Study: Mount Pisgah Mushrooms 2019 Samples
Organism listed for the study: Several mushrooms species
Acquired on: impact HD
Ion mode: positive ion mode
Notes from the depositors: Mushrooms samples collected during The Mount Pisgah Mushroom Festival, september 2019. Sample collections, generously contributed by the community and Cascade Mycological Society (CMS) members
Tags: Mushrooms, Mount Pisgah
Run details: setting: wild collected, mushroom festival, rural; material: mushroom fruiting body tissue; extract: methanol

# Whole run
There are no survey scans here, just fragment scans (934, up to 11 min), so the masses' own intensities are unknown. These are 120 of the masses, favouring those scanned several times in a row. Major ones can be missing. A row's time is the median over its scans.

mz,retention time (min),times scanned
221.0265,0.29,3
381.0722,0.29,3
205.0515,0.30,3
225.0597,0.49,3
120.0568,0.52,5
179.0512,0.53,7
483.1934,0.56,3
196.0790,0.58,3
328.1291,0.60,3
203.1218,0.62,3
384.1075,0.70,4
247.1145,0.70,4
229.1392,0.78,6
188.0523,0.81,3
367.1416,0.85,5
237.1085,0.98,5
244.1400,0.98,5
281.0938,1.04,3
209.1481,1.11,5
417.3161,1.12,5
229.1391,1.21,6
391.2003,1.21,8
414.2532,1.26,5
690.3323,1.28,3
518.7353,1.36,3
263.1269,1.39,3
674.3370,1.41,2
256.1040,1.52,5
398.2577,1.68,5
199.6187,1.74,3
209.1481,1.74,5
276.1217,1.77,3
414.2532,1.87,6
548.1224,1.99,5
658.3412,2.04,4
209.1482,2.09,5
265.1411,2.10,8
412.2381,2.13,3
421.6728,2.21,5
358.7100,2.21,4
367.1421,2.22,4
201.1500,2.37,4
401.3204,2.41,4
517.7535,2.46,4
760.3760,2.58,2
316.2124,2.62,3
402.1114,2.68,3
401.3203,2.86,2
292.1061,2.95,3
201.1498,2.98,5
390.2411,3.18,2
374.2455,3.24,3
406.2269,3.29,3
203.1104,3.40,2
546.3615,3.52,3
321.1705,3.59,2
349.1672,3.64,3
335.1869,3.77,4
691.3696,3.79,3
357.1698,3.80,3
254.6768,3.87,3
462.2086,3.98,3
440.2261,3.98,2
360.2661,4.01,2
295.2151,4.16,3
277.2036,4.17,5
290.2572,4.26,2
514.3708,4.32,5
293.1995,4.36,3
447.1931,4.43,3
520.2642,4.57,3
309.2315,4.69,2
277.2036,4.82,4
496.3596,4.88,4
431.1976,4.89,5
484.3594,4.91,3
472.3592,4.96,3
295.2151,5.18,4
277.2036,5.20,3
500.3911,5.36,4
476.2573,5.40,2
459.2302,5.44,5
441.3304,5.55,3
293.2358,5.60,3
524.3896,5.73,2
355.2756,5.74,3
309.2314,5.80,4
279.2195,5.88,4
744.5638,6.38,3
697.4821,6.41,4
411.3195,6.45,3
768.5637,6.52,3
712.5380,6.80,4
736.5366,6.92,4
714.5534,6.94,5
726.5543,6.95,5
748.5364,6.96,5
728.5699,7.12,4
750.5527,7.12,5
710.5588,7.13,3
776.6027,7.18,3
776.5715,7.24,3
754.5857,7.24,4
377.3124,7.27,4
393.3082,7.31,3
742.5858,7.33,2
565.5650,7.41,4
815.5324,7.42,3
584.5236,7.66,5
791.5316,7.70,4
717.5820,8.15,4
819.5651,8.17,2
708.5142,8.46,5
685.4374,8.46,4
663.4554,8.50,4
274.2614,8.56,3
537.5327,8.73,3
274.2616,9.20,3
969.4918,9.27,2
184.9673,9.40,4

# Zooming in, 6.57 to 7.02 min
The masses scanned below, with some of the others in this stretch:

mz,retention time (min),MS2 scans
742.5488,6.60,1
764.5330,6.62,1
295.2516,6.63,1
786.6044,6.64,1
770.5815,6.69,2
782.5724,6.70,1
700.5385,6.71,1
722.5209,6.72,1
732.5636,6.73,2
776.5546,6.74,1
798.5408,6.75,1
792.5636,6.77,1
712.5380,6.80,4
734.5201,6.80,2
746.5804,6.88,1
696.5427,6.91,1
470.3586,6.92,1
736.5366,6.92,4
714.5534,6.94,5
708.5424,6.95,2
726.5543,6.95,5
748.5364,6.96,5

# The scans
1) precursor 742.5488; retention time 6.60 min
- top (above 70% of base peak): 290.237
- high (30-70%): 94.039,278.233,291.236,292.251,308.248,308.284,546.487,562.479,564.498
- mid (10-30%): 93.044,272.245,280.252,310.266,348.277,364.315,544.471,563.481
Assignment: Formula: undetermined. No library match.

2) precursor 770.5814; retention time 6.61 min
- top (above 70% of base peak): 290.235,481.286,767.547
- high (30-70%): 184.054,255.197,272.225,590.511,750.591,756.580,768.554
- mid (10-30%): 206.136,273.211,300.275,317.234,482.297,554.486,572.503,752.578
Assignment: Tentative composition C43H80NO10+.

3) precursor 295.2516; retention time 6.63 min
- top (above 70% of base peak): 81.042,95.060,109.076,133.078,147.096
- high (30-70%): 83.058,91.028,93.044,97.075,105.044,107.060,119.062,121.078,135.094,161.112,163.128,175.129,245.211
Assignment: Fragments with one fitting formula: 95.060 C5H7N2+. Formula: undetermined. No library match.

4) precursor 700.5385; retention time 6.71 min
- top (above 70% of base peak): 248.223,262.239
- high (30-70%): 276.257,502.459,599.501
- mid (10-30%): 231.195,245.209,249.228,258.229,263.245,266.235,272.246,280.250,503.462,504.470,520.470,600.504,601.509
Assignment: Tentatively the lipid HexCer 33:2;O3 (C39H73NO9, [M+H]+).
Peak formulas, by exact mass: 231.195: C13H27O3+ | 248.223: C13H30NO3+ | 262.239: C14H32NO3+ | 504.470: C37H60+• | 520.470: C33H62NO3+ | 601.509: C38H67NO4+•

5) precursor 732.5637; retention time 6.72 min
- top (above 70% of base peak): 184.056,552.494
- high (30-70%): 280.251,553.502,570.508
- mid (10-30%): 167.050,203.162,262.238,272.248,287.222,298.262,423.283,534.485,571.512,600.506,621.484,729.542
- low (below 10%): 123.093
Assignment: Tentative composition C40H78NO10+. This ion alone may not settle the call.

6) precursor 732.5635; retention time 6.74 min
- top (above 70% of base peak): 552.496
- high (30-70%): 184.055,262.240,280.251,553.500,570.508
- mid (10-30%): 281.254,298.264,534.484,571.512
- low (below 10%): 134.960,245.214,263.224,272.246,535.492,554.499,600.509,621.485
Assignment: Tentative composition C40H78NO10+. This ion alone may not settle the call.
Peak formulas, by exact mass: 298.264: C22H34+• | 552.496: C34H66NO4+ | 570.508: C34H68NO5+

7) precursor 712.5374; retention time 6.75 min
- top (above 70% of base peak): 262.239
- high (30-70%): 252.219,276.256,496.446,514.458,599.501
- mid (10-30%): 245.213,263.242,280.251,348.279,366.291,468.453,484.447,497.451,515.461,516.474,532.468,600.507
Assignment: Likely the lipid HexCer 34:3;O3 (C40H73NO9, [M+H]+). This scan alone may not settle the call.
Peak formulas, by exact mass: 245.213: C17H27N+• | 262.239: C14H32NO3+ | 366.291: C26H38O+• | 599.501: C39H67O4+

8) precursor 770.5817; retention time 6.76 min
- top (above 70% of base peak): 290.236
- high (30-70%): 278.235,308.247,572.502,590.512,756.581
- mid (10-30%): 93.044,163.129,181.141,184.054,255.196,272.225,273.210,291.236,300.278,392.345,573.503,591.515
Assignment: Formula: undetermined. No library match.

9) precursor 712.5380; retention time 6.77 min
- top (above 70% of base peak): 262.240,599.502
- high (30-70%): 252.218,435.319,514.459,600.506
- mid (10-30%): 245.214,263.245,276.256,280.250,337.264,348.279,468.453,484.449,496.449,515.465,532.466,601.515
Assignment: Tentative composition C40H74NO9+. This scan alone may not settle the call.

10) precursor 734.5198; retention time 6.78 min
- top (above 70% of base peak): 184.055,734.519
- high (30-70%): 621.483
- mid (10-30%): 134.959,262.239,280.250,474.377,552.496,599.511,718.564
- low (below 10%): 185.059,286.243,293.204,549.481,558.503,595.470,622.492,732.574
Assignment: Elutes with scan 7, and the two masses fit one molecule, C40H73NO9, as [M+H]+ there and [M+Na]+ here. The ion is then C40H73NNaO9+.

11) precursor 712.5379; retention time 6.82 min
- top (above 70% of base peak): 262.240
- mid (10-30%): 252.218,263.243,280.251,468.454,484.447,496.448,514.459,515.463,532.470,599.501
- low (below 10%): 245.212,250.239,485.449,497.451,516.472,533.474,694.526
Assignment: Tentative composition C40H74NO9+. This scan alone may not settle the call.

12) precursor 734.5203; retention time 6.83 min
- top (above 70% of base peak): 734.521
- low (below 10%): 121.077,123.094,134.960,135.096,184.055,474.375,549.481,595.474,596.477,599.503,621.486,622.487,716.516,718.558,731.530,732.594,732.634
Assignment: Comes out with scan 7, and the two masses fit one molecule, C40H73NO9, as [M+H]+ there and [M+Na]+ here. So this ion is probably C40H73NNaO9+.

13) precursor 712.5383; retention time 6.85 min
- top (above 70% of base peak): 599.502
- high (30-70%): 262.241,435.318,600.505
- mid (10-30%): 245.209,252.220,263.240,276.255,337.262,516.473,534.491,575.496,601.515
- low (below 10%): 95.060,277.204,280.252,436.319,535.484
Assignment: Tentative composition C40H74NO9+. This scan alone may not settle the call.

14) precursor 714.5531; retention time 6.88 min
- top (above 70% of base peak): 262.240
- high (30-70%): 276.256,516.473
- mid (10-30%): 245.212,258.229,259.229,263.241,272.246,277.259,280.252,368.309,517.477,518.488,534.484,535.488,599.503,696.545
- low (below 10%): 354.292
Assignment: Tentative composition C40H76NO9+.

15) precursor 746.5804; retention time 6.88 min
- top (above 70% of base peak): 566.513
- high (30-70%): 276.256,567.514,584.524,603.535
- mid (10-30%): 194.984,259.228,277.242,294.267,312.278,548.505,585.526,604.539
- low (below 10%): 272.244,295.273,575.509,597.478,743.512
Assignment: Likely the lipid HexCer 35:1;O4 (C41H79NO10, [M+H]+).
Peak formulas, by exact mass: 259.228: C18H29N+• | 548.505: C35H66NO3+ | 566.513: C35H68NO4+ | 584.524: C35H70NO5+ | 603.535: C39H71O4+

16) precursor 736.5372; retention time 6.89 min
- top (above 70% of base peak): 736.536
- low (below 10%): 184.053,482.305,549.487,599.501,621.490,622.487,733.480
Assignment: Tentative composition C40H75NNaO9+. This ion alone may not settle the call.

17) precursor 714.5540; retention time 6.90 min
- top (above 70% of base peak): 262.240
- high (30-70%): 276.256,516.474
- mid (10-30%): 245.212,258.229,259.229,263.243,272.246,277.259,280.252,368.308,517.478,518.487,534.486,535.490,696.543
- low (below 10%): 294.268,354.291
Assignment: Tentative composition C40H76NO9+.

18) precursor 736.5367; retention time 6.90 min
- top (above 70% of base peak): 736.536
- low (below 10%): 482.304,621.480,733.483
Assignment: Tentative composition C40H75NNaO9+. This ion alone may not settle the call.

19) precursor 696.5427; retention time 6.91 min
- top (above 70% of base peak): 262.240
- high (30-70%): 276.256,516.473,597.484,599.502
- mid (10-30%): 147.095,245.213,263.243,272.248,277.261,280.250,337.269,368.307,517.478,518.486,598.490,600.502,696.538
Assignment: Tentative composition C40H74NO8+. This ion alone may not settle the call.

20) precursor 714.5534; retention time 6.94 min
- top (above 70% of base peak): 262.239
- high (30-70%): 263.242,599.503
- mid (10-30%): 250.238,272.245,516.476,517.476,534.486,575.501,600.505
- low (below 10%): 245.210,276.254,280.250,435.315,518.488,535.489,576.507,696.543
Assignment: Ion C40H76NO9+, likely [M+H]+ of C40H75NO9; structure open.
Peak formulas, by exact mass: 245.210: C14H29O3+ | 262.239: C14H32NO3+ | 276.254: C15H34NO3+ | 516.476: C34H62NO2+ | 517.476: C38H61+ | 534.486: C34H64NO3+ | 575.501: C37H67O4+ | 599.503: C39H67O4+ | 696.543: C40H74NO8+ loss of H2O

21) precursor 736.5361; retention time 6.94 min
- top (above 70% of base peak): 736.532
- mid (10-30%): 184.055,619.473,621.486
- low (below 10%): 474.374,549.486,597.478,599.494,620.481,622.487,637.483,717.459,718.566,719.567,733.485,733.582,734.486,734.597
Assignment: Comes out with scan 20, and the two masses fit one molecule, C40H75NO9, as [M+H]+ there and [M+Na]+ here. That would make the ion C40H75NNaO9+.

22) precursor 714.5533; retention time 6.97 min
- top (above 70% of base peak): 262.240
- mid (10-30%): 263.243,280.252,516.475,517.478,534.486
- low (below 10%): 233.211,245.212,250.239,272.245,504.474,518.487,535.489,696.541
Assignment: Tentative composition C40H76NO9+.

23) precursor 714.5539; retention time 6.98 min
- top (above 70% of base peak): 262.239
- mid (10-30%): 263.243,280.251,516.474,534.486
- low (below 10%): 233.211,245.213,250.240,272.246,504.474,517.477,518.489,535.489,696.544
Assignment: Tentative composition C40H76NO9+.

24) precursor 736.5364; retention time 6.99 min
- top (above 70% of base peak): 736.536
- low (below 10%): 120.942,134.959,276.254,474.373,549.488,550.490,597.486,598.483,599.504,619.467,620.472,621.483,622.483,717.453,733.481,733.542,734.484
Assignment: Appears at about the same time as scan 20, and together they fit one molecule, C40H75NO9, as [M+H]+ there and [M+Na]+ here. That would make the ion C40H75NNaO9+.

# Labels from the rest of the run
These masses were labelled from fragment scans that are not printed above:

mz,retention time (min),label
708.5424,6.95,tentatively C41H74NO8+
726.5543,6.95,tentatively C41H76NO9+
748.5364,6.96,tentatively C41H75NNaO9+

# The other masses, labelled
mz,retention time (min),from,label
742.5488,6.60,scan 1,unknown
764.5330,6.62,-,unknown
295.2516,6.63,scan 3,unknown
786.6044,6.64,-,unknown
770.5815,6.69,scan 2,tentatively C43H80NO10+
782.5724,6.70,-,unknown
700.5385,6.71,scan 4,"tentatively HexCer 33:2;O3, C39H73NO9 [M+H]+"
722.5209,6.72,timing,probably [M+Na]+ of the molecule that gives 700.5385 (tentatively HexCer 33:2;O3)
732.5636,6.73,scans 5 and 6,tentatively C40H78NO10+
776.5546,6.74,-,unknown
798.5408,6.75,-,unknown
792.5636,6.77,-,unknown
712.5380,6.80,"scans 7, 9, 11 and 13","likely HexCer 34:3;O3, C40H73NO9 [M+H]+"
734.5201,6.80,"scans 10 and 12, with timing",probably [M+Na]+ of the molecule that gives 712.5380 (likely HexCer 34:3;O3)
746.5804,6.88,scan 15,"likely HexCer 35:1;O4, C41H79NO10 [M+H]+"
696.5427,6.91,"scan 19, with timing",probably [M+H-H2O]+ of the molecule that gives 714.5534 (C40H75NO9)
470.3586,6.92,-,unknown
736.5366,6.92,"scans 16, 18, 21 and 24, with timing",probably [M+Na]+ of the molecule that gives 714.5534 (C40H75NO9)
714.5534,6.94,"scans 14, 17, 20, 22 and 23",probably C40H75NO9 [M+H]+

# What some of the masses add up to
- At 6.71 min, 2 masses probably come from one molecule, tentatively HexCer 33:2;O3 (C39H73NO9): 700.5385 [M+H]+ and 722.5209 [M+Na]+.
- At 6.80 min, 2 masses probably come from one molecule, likely HexCer 34:3;O3 (C40H73NO9): 712.5380 [M+H]+ and 734.5201 [M+Na]+.
- At 6.94 min, 3 masses probably come from one molecule, C40H75NO9: 714.5534 [M+H]+, 736.5366 [M+Na]+ and 696.5427 [M+H-H2O]+.